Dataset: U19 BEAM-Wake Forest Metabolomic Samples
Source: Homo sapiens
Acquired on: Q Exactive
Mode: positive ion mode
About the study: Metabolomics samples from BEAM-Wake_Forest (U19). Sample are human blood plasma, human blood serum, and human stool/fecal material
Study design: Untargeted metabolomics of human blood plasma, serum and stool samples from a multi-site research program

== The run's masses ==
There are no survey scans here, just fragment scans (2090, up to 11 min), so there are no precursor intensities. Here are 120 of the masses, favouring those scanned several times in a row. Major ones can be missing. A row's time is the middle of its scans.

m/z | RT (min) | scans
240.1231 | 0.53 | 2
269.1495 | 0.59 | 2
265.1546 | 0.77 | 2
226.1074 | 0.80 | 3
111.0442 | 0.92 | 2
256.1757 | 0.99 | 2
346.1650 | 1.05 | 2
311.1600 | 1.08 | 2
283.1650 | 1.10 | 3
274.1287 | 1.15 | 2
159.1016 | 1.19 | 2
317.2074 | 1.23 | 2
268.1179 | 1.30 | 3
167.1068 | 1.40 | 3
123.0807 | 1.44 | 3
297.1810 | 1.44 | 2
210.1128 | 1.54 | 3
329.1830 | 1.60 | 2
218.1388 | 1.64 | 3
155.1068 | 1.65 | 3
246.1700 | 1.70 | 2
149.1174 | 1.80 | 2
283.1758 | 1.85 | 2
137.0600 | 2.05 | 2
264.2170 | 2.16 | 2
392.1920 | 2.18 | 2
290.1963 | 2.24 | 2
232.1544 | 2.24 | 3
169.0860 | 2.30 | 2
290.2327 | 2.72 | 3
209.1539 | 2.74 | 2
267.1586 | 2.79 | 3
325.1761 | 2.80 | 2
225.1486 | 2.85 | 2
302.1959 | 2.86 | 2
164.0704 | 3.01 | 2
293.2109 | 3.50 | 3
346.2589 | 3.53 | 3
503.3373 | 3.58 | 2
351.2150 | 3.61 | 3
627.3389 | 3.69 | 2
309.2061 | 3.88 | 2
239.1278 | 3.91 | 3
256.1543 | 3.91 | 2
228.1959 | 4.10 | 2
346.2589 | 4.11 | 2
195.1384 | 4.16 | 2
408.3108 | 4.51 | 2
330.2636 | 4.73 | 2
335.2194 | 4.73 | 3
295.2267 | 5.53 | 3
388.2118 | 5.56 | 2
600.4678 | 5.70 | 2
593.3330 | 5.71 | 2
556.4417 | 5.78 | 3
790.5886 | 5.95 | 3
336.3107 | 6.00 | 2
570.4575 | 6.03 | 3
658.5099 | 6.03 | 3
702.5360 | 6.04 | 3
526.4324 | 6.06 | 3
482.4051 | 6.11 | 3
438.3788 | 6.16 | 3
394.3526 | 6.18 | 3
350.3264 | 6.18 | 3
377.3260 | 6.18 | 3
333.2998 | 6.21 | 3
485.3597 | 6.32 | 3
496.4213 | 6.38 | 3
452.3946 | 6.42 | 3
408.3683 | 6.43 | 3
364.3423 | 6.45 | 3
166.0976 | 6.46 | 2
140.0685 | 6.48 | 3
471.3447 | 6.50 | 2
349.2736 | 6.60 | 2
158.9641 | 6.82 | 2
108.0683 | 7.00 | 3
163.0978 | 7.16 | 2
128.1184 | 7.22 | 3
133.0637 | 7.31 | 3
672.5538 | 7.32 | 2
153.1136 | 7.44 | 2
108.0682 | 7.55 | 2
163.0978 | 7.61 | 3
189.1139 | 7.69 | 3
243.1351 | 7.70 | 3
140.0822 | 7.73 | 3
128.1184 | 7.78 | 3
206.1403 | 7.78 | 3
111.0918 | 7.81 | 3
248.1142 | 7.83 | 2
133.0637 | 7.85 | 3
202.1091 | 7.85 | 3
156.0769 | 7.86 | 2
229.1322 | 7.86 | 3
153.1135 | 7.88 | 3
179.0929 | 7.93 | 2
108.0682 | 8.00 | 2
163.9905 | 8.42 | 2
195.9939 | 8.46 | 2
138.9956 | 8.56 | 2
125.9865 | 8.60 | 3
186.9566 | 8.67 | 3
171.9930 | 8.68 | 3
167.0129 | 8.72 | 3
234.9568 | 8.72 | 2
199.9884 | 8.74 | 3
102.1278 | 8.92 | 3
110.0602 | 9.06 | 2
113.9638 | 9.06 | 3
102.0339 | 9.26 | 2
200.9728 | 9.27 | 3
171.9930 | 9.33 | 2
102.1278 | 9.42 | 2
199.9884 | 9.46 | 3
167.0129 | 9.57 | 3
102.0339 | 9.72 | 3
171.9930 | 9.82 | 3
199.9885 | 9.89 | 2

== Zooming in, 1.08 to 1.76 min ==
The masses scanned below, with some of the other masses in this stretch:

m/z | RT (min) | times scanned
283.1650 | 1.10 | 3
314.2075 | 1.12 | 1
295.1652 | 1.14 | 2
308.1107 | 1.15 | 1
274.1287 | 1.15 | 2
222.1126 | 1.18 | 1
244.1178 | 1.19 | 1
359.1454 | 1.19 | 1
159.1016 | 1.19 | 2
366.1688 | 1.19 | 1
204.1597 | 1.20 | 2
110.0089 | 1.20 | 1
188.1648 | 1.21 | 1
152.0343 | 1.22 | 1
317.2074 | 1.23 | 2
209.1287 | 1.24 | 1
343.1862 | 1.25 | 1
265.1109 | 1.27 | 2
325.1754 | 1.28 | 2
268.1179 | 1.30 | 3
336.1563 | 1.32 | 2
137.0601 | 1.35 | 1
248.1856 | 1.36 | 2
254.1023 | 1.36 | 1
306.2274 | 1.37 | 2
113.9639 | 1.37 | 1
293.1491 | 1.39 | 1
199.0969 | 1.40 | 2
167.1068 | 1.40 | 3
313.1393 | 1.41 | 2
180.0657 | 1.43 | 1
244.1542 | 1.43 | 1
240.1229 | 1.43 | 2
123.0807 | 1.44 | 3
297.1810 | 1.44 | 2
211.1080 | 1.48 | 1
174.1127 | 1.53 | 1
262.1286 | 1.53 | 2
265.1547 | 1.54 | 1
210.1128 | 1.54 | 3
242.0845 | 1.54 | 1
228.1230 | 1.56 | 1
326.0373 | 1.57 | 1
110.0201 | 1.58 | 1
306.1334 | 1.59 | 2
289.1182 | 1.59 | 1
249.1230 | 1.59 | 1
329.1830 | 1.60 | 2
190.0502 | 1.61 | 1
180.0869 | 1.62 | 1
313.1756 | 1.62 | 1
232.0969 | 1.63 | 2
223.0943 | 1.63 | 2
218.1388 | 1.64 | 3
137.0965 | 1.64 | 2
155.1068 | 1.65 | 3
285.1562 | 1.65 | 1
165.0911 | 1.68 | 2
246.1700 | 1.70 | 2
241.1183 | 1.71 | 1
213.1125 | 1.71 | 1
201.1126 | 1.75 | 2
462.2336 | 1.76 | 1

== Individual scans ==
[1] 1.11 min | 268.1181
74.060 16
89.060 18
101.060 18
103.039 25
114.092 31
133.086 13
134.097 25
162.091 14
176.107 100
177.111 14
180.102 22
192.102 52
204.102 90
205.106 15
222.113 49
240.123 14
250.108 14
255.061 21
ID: Composition C13H18NO5+; not identified further.
Assigned peaks: m/z 74.060 C3H8NO+ (C10H10O4 lost) | m/z 89.060 C4H9O2+ (C9H9NO3 lost) | m/z 101.060 C5H9O2+ (C8H9NO3 lost) | m/z 103.039 C4H7O3+ (C9H11NO2 lost) | m/z 114.092 C6H12NO+ (C7H6O4 lost) | m/z 133.086 C6H13O3+ (C7H5NO2 lost) | m/z 134.097 C9H12N+ (C4H6O5 lost) | m/z 162.091 C10H12NO+ (C3H6O4 lost) | m/z 176.107 C11H14NO+ (C2H4O4 lost) | m/z 180.102 C10H14NO2+ (C3H4O3 lost) | m/z 192.102 C11H14NO2+ (C2H4O3 lost) | m/z 204.102 C12H14NO2+ (CH2O2 + H2O lost) | m/z 222.113 C12H16NO3+ (CH2O2 lost) | m/z 240.123 C12H18NO4+ (CO lost) | m/z 250.108 C13H16NO4+ (H2O lost)

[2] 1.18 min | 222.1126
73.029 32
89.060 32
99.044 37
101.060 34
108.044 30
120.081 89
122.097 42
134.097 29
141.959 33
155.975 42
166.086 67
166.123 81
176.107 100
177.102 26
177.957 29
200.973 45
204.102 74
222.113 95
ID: Composition C12H16NO3+; not identified further.
Assigned peaks: m/z 73.029 C3H5O2+ (C9H11NO lost) | m/z 99.044 C5H7O2+ (C7H9NO lost) | m/z 101.060 C5H9O2+ (C7H7NO lost) | m/z 108.044 C6H6NO+ (C6H10O2 lost) | m/z 120.081 C8H10N+ (C4H6O3 lost) | m/z 122.097 C8H12N+ (C4H4O3 lost) | m/z 134.097 C9H12N+ (C3H4O3 lost) | m/z 166.086 C9H12NO2+ (C3H4O lost) | m/z 166.123 C10H16NO+ (C2O2 lost) | m/z 176.107 C11H14NO+ (CH2O2 lost) | m/z 204.102 C12H14NO2+ (H2O lost) | m/z 222.113 precursor

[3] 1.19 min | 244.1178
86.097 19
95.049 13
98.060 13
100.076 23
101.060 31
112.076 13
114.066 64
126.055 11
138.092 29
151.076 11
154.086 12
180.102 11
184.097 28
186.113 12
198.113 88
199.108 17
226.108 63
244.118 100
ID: Ion C11H18NO5+, likely [M+H]+ of C11H17NO5; structure open. Class: Carboxylic acids and derivatives.
Candidates for C11H17NO5 [M+H]+, with the chance of each: CC(C)C(NC(=O)CC=CCC(=O)O)C(=O)O (in silico) (0.14) | none of these (0.86)
Assigned peaks: m/z 86.097 C5H12N+ (C6H6O5 lost) | m/z 95.049 C6H7O+ (C5H11NO4 lost) | m/z 98.060 C5H8NO+ (C6H10O4 lost) | m/z 100.076 C5H10NO+ (C6H8O4 lost) | m/z 101.060 C5H9O2+ (C6H9NO3 lost) | m/z 112.076 C6H10NO+ (C5H8O4 lost) | m/z 126.055 C6H8NO2+ (C5H10O3 lost) | m/z 138.092 C8H12NO+ (C3H6O4 lost) | m/z 151.076 C9H11O2+ (C2H7NO3 lost) | m/z 154.086 C8H12NO2+ (C3H6O3 lost) | m/z 180.102 C10H14NO2+ (CH2O2 + H2O lost) | m/z 184.097 C9H14NO3+ (C2H4O2 lost) | m/z 186.113 C9H16NO3+ (C2H2O2 lost) | m/z 198.113 C10H16NO3+ (CH2O2 lost) | m/z 226.108 C11H16NO4+ (H2O lost) | m/z 244.118 precursor

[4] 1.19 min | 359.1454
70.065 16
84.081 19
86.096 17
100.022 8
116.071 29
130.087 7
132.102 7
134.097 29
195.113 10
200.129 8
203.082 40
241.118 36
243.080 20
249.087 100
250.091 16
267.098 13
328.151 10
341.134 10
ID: Ion C15H23N2O8+, likely [M+H]+ of C15H22N2O8; structure open.
Assigned peaks: m/z 70.065 C4H8N+ | m/z 84.081 C5H10N+ | m/z 86.096 C5H12N+ | m/z 116.071 C5H10NO2+ | m/z 130.087 C6H12NO2+ | m/z 132.102 C6H14NO2+ | m/z 134.097 C9H12N+ | m/z 195.113 C10H15N2O2+ (C5H8O6 lost) | m/z 200.129 C10H18NO3+ (C5H5NO5 lost) | m/z 241.118 C11H17N2O4+ (C4H6O4 lost) | m/z 249.087 C12H13N2O4+ | m/z 267.098 C12H15N2O5+ (C3H8O3 lost) | m/z 341.134 C15H21N2O7+ (H2O lost)

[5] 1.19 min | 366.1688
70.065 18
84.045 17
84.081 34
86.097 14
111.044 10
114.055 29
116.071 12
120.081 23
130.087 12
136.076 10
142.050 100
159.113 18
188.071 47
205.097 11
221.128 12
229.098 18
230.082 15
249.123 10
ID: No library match. Tentative formulas, best first: C14H28N3O6S+ 0.46. Low-mass fragments fit 159.113 C7H15N2O2+, 142.050 C6H8NO3+, 136.076 C8H10NO+, 130.087 C6H12NO2+, 120.081 C8H10N+, 116.071 C5H10NO2+, 114.055 C5H8NO2+, 111.044 C6H7O2+, 86.097 C5H12N+, 84.081 C5H10N+, 84.045 C4H6NO+, 70.065 C4H8N+. Often a marker: 120.081 (phenylalanine immonium), 84.081 (lysine or pipecolate immonium), 84.045 (glutamate or glutamine fragment); isomers are possible.

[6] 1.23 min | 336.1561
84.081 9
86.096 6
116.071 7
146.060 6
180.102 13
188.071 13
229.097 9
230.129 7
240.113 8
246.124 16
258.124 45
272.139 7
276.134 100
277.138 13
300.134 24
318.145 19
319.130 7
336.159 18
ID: Ion C16H22N3O5+, likely [M+H]+ of C16H21N3O5; structure open.
Assigned peaks: m/z 84.081 C5H10N+ | m/z 86.096 C5H12N+ | m/z 116.071 C5H10NO2+ | m/z 146.060 C9H8NO+ (C7H14N2O4 lost) | m/z 180.102 C10H14NO2+ (C6H8N2O3 lost) | m/z 188.071 C11H10NO2+ (C5H12N2O3 lost) | m/z 229.097 C13H13N2O2+ (C3H9NO3 lost) | m/z 230.129 C13H16N3O+ (C3H6O4 lost) | m/z 240.113 C14H14N3O+ | m/z 246.124 C13H16N3O2+ (C3H6O3 lost) | m/z 258.124 C14H16N3O2+ (C2H6O3 lost) | m/z 272.139 C15H18N3O2+ (CH2O2 + H2O lost) | m/z 276.134 C14H18N3O3+ (C2H4O2 lost) | m/z 300.134 C16H18N3O3+ (2 H2O lost) | m/z 318.145 C16H20N3O4+ (H2O lost) | m/z 319.130 C16H19N2O5+ (NH3 lost) | m/z 336.159 precursor

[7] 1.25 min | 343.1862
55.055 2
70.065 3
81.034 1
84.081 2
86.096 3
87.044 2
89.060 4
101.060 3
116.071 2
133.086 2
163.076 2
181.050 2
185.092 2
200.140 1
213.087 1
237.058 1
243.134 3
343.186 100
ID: Ion C16H27N2O6+, likely [M+H]+ of C16H26N2O6; structure open.
Assigned peaks: m/z 55.055 C4H7+ | m/z 70.065 C4H8N+ | m/z 81.034 C5H5O+ | m/z 84.081 C5H10N+ | m/z 86.096 C5H12N+ | m/z 87.044 C4H7O2+ | m/z 89.060 C4H9O2+ | m/z 101.060 C5H9O2+ | m/z 116.071 C5H10NO2+ | m/z 133.086 C6H13O3+ | m/z 163.076 C10H11O2+ (C6H16N2O4 lost) | m/z 181.050 C9H9O4+ (C7H18N2O2 lost) | m/z 185.092 C8H13N2O3+ (C8H14O3 lost) | m/z 213.087 C9H13N2O4+ (C7H14O2 lost) | m/z 243.134 C11H19N2O4+ (C5H8O2 lost) | m/z 343.186 precursor

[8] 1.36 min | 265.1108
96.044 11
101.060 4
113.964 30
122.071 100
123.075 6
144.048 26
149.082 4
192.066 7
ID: Composition C12H17N4OS+; not identified further. Class: Diazines.
Assigned peaks: m/z 96.044 C5H6NO+ (C7H11N3S lost) | m/z 122.071 C6H8N3+ (C6H9NOS lost) | m/z 144.048 C6H10NOS+ (C6H7N3 lost) | m/z 149.082 C7H9N4+ (C5H8OS lost)

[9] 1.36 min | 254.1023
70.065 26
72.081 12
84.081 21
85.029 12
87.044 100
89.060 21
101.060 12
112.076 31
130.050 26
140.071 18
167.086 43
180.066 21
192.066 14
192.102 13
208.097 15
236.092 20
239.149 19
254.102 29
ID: Ion C12H16NO5+, likely [M+H]+ of C12H15NO5; structure open.
Assigned peaks: m/z 70.065 C4H8N+ (C8H8O5 lost) | m/z 72.081 C4H10N+ (C8H6O5 lost) | m/z 84.081 C5H10N+ (C7H6O5 lost) | m/z 85.029 C4H5O2+ (C8H11NO3 lost) | m/z 87.044 C4H7O2+ (C8H9NO3 lost) | m/z 89.060 C4H9O2+ (C8H7NO3 lost) | m/z 101.060 C5H9O2+ (C7H7NO3 lost) | m/z 112.076 C6H10NO+ (C6H6O4 lost) | m/z 130.050 C5H8NO3+ (C7H8O2 lost) | m/z 140.071 C7H10NO2+ (C5H6O3 lost) | m/z 180.066 C9H10NO3+ (C3H6O2 lost) | m/z 192.066 C10H10NO3+ (C2H6O2 lost) | m/z 192.102 C11H14NO2+ (CH2O3 lost) | m/z 208.097 C11H14NO3+ (CH2O2 lost) | m/z 236.092 C12H14NO4+ (H2O lost) | m/z 254.102 precursor

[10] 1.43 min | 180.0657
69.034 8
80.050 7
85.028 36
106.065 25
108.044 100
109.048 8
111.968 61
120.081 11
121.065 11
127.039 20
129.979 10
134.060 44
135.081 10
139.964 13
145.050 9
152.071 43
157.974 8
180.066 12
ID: Composition C9H10NO3+; not identified further.
Candidates, with the chance of each: 2-[2-formyl-5-(hydroxymethyl)pyrrol-1-yl]propanoic acid, CC(C(=O)O)n1c(C=O)ccc1CO as [M+H-H2O]+ (in silico) (0.09) | CC1C(=O)OCc2ccc(C=O)n21 as [M+H]+ (0.08) | none of these (0.83)
Assigned peaks: m/z 69.034 C4H5O+ (C5H5NO2 lost) | m/z 80.050 C5H6N+ (C4H4O3 lost) | m/z 85.028 C4H5O2+ (C5H5NO lost) | m/z 106.065 C7H8N+ (C2H2O3 lost) | m/z 108.044 C6H6NO+ (C3H4O2 lost) | m/z 121.065 C8H9O+ (CHNO2 lost) | m/z 127.039 C6H7O3+ (C3H3N lost) | m/z 134.060 C8H8NO+ (CH2O2 lost) | m/z 152.071 C8H10NO2+ (CO lost) | m/z 180.066 precursor

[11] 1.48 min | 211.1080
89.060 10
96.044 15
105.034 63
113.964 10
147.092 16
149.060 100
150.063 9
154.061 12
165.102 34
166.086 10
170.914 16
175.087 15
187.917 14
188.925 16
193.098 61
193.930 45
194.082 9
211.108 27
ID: Composition C10H15N2O3+; not identified further.
Candidates, with the chance of each: 2-amino-4-oxo-4-phenylbutanoic acid, NC(CC(=O)c1ccccc1)C(=O)O as [M+NH4]+ (0.08) | Pelopurin A, O=C1C2CCCN2C(=O)C2(O)CCCN12 as [M+H]+ (0.07) | none of these (0.85)
Assigned peaks: m/z 89.060 C4H9O2+ (C6H6N2O lost) | m/z 96.044 C5H6NO+ (C5H9NO2 lost) | m/z 105.034 C7H5O+ (C3H10N2O2 lost) | m/z 147.092 C9H11N2+ (CH2O2 + H2O lost) | m/z 149.060 C9H9O2+ (CH6N2O lost) | m/z 165.102 C9H13N2O+ (CH2O2 lost) | m/z 166.086 C9H12NO2+ (CH3NO lost) | m/z 175.087 C10H11N2O+ (2 H2O lost) | m/z 193.098 C10H13N2O2+ (H2O lost) | m/z 194.082 C10H12NO3+ (NH3 lost) | m/z 211.108 precursor

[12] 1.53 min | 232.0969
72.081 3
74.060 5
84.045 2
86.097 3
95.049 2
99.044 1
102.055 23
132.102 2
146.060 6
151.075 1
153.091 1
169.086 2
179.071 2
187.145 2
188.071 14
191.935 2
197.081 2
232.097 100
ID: Composition C13H14NO3+; not identified further.
Assigned peaks: m/z 74.060 C3H8NO+ (C10H6O2 lost) | m/z 84.045 C4H6NO+ (C9H8O2 lost) | m/z 95.049 C6H7O+ (C7H7NO2 lost) | m/z 99.044 C5H7O2+ (C8H7NO lost) | m/z 102.055 C4H8NO2+ (C9H6O lost) | m/z 146.060 C9H8NO+ (C4H6O2 lost) | m/z 151.075 C9H11O2+ (C4H3NO lost) | m/z 179.071 C10H11O3+ (C3H3N lost) | m/z 188.071 C11H10NO2+ (C2H4O lost) | m/z 232.097 precursor

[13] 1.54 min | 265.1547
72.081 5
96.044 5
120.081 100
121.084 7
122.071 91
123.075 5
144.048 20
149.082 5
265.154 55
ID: [M+H]+ of C14H20N2O3; probably Phenylalanylvaline, CC(C)C(NC(=O)C(N)Cc1ccccc1)C(=O)O or a near isomer.

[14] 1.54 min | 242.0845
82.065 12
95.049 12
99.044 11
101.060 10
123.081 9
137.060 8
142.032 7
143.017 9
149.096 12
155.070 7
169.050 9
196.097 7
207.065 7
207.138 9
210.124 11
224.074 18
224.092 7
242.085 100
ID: Tentative composition C11H16NO3S+.
Assigned peaks: m/z 82.065 C5H8N+ (C6H8O3S lost) | m/z 95.049 C6H7O+ (C5H9NO2S lost) | m/z 99.044 C5H7O2+ (C6H9NOS lost) | m/z 101.060 C5H9O2+ (C6H7NOS lost) | m/z 123.081 C8H11O+ (C3H5NO2S lost) | m/z 137.060 C8H9O2+ (C3H7NOS lost) | m/z 142.032 C6H8NOS+ (C5H8O2 lost) | m/z 143.017 C6H7O2S+ (C5H9NO lost) | m/z 149.096 C10H13O+ (CH3NO2S lost) | m/z 155.070 C8H11O3+ (C3H5NS lost) | m/z 196.097 C10H14NO3+ (CH2S lost) | m/z 224.074 C11H14NO2S+ (H2O lost) | m/z 242.085 precursor

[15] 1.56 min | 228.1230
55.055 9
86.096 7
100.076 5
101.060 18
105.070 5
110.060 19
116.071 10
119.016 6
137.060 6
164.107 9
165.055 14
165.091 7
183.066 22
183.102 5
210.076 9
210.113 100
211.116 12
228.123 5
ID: Ion C11H18NO4+, likely [M+H]+ of C11H17NO4; structure open.
Assigned peaks: m/z 55.055 C4H7+ (C7H11NO4 lost) | m/z 86.096 C5H12N+ (C6H6O4 lost) | m/z 100.076 C5H10NO+ (C6H8O3 lost) | m/z 101.060 C5H9O2+ (C6H9NO2 lost) | m/z 105.070 C8H9+ (C3H9NO4 lost) | m/z 110.060 C6H8NO+ (C5H10O3 lost) | m/z 116.071 C5H10NO2+ (C6H8O2 lost) | m/z 137.060 C8H9O2+ (C3H9NO2 lost) | m/z 164.107 C10H14NO+ (CH2O2 + H2O lost) | m/z 165.055 C9H9O3+ | m/z 165.091 C10H13O2+ (CH5NO2 lost) | m/z 183.066 C9H11O4+ (C2H7N lost) | m/z 183.102 C10H15O3+ (CH3NO lost) | m/z 210.113 C11H16NO3+ (H2O lost) | m/z 228.123 precursor

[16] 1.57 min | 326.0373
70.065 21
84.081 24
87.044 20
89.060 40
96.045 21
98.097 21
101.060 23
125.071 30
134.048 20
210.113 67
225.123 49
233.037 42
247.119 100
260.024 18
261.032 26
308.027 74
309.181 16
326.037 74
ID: Tentative composition C11H12N5O3S2+. A better scan would help confirm this.
Assigned peaks: m/z 70.065 C4H8N+ | m/z 87.044 C4H7O2+ | m/z 96.045 C5H6NO+ | m/z 101.060 C5H9O2+ | m/z 125.071 C6H9N2O+ | m/z 134.048 C7H6N2O+• | m/z 233.037 C9H7N5OS+• | m/z 260.024 C10H6N5O2S+ | m/z 261.032 C10H7N5O2S+• | m/z 308.027 C11H10N5O2S2+ (H2O lost) | m/z 326.037 precursor

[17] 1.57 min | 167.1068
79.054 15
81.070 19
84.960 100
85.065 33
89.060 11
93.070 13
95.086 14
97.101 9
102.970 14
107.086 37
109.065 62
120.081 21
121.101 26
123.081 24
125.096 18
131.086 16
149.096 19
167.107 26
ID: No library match. No formula scored well. Losses from the precursor: H2O to 149.096, C2H2O to 125.096, CH2O2 to 121.101, C2H4O2 to 107.086. Low-mass fragments fit 149.096 C10H13O+, 125.096 C8H13O+, 123.081 C8H11O+, 121.101 C9H13+, 120.081 C8H10N+, 109.065 C7H9O+, 107.086 C8H11+, 97.101 C7H13+, 95.086 C7H11+, 93.070 C7H9+, 89.060 C4H9O2+, 85.065 C5H9O+, 81.070 C6H9+, 79.054 C6H7+. Often a marker: 120.081 (phenylalanine immonium); isomers are possible.

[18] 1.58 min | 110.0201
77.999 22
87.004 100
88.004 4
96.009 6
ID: Reads as inorganic or metal-containing ion. A better scan would help confirm this.

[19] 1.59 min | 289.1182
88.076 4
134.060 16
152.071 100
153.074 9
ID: Ion C15H17N2O4+, likely [M+H]+ of C15H16N2O4; structure open.
Assigned peaks: m/z 88.076 C4H10NO+ | m/z 134.060 C8H8NO+ (C7H9NO3 lost) | m/z 152.071 C8H10NO2+ (C7H7NO2 lost)

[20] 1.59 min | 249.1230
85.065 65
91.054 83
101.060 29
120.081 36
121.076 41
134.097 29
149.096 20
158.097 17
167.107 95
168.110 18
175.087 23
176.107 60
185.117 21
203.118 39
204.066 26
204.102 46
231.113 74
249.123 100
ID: Tentative composition C13H17N2O3+.
Assigned peaks: m/z 85.065 C5H9O+ (C8H8N2O2 lost) | m/z 91.054 C7H7+ (C6H10N2O3 lost) | m/z 101.060 C5H9O2+ (C8H8N2O lost) | m/z 120.081 C8H10N+ (C5H7NO3 lost) | m/z 121.076 C7H9N2+ (C6H8O3 lost) | m/z 134.097 C9H12N+ (C4H5NO3 lost) | m/z 149.096 C10H13O+ (C3H4N2O2 lost) | m/z 158.097 C11H12N+ (C2H5NO3 lost) | m/z 167.107 C10H15O2+ (C3H2N2O lost) | m/z 175.087 C10H11N2O+ (C3H6O2 lost) | m/z 176.107 C11H14NO+ (C2H3NO2 lost) | m/z 203.118 C12H15N2O+ (CH2O2 lost) | m/z 204.066 C11H10NO3+ (C2H7N lost) | m/z 204.102 C12H14NO2+ (CH3NO lost) | m/z 231.113 C13H15N2O2+ (H2O lost) | m/z 249.123 precursor

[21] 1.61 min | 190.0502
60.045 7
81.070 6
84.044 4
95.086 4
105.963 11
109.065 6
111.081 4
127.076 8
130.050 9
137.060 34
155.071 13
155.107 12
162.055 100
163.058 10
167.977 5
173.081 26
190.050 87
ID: Likely Kynurenic acid, O=C(O)c1cc(=O)c2ccccc2[nH]1 (C10H7NO3, [M+H]+). A better scan would help confirm this.
Candidates for C10H7NO3 [M+H]+, with the chance of each: Kynurenic acid, O=C(O)c1cc(=O)c2ccccc2[nH]1 (0.72) | none of these (0.28)
Assigned peaks: m/z 162.055 C9H8NO2+ (CO lost) | m/z 190.050 precursor

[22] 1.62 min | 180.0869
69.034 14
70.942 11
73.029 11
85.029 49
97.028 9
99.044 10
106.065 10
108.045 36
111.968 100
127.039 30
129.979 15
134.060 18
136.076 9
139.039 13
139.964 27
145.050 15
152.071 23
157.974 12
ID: Composition C6H14NO5+; not identified further. Much of the strong signal is not assigned to this ion.

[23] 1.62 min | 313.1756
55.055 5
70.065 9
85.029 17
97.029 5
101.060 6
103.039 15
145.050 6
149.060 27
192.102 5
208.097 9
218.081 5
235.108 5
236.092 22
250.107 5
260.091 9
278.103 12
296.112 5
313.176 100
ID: Tentative composition C15H25N2O5+. A better scan would help confirm this.
Assigned peaks: m/z 55.055 C4H7+ | m/z 70.065 C4H8N+ | m/z 85.029 C4H5O2+ | m/z 97.029 C5H5O2+ | m/z 101.060 C5H9O2+ | m/z 103.039 C4H7O3+ | m/z 145.050 C6H9O4+ (C9H16N2O lost) | m/z 149.060 C9H9O2+ (C6H16N2O3 lost) | m/z 192.102 C11H14NO2+ (C4H11NO3 lost) | m/z 208.097 C11H14NO3+ (C4H11NO2 lost) | m/z 218.081 C12H12NO3+ | m/z 235.108 C12H15N2O3+ | m/z 236.092 C12H14NO4+ | m/z 250.107 C13H16NO4+ | m/z 313.176 precursor

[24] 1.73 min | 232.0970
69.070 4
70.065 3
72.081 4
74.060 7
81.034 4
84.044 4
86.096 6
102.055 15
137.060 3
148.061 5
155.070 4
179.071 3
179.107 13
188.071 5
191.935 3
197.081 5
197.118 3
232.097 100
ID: Tentative composition C13H14NO3+.
Assigned peaks: m/z 69.070 C5H9+ (C8H5NO3 lost) | m/z 70.065 C4H8N+ (C9H6O3 lost) | m/z 74.060 C3H8NO+ (C10H6O2 lost) | m/z 81.034 C5H5O+ (C8H9NO2 lost) | m/z 84.044 C4H6NO+ (C9H8O2 lost) | m/z 102.055 C4H8NO2+ (C9H6O lost) | m/z 137.060 C8H9O2+ (C5H5NO lost) | m/z 155.070 C8H11O3+ (C5H3N lost) | m/z 179.071 C10H11O3+ (C3H3N lost) | m/z 188.071 C11H10NO2+ (C2H4O lost) | m/z 232.097 precursor

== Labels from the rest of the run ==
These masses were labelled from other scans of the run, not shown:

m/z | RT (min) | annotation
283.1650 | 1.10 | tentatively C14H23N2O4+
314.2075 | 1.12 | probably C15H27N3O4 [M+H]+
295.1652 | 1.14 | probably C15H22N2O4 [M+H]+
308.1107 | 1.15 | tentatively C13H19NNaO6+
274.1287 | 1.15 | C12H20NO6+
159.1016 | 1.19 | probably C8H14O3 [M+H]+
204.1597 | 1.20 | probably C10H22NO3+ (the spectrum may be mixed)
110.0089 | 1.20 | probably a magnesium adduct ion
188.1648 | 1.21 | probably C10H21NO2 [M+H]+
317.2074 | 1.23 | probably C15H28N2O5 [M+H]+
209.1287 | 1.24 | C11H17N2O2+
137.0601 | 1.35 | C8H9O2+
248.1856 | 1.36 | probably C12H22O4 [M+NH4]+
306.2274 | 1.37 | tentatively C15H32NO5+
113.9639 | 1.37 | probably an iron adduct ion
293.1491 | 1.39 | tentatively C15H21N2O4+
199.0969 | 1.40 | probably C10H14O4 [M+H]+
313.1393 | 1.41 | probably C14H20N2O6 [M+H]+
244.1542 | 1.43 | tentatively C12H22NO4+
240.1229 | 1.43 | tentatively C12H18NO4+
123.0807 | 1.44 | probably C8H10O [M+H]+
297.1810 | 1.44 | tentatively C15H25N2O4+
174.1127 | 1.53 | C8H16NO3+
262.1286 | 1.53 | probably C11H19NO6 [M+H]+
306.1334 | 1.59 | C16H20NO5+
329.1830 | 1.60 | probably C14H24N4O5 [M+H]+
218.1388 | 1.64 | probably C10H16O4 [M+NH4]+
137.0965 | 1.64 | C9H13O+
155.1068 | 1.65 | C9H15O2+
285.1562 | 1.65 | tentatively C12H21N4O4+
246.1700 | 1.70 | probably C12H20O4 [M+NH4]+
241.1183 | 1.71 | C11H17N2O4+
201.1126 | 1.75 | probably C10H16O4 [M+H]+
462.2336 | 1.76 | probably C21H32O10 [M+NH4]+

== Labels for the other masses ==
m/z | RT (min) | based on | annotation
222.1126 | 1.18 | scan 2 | C12H16NO3+
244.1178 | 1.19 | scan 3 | probably C11H17NO5 [M+H]+
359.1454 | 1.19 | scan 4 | probably C15H22N2O8 [M+H]+
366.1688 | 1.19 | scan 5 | no label
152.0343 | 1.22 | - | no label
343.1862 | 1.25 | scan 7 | probably C16H26N2O6 [M+H]+
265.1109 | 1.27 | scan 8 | C12H17N4OS+
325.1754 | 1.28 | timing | probably [M+H-H2O]+ of the molecule that gives 343.1862 (C16H26N2O6)
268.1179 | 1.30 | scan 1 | C13H18NO5+
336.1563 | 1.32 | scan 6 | probably C16H21N3O5 [M+H]+
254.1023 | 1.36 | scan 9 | probably C12H15NO5 [M+H]+
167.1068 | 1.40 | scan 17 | no label
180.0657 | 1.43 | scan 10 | C9H10NO3+
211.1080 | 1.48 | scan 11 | C10H15N2O3+
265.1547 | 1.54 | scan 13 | likely Phenylalanylvaline or an isomer, C14H20N2O3 [M+H]+
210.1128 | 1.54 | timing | probably [M+H-H2O]+ of the molecule that gives 228.1230 (C11H17NO4)
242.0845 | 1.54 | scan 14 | tentatively C11H16NO3S+
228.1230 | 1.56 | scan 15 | probably C11H17NO4 [M+H]+
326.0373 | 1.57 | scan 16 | tentatively C11H12N5O3S2+
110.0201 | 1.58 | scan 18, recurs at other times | probably an inorganic or metal-containing ion (perhaps background, or a peak's tail)
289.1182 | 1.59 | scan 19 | probably C15H16N2O4 [M+H]+
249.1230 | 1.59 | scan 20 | tentatively C13H17N2O3+
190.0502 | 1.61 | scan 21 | likely Kynurenic acid, C10H7NO3 [M+H]+
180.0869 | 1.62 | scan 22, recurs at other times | probably C6H14NO5+ (the spectrum may be mixed) (perhaps background, or a peak's tail)
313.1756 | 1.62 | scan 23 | tentatively C15H25N2O5+
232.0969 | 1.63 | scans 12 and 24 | C13H14NO3+
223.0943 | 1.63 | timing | probably [M+Na]+ of the molecule that gives 218.1388 (C10H16O4)
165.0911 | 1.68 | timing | probably [M+H-2H2O]+ of the molecule that gives 201.1126 (C10H16O4)
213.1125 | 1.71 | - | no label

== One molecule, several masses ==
- At 1.25 min, 2 masses probably come from one molecule, C16H26N2O6: 343.1862 [M+H]+ and 325.1754 [M+H-H2O]+.
- At 1.56 min, 2 masses probably come from one molecule, C11H17NO4: 228.1230 [M+H]+ and 210.1128 [M+H-H2O]+.
- At 1.64 min, 2 masses probably come from one molecule, C10H16O4: 218.1388 [M+NH4]+ and 223.0943 [M+Na]+.
- At 1.75 min, 2 masses probably come from one molecule, C10H16O4: 201.1126 [M+H]+ and 165.0911 [M+H-2H2O]+.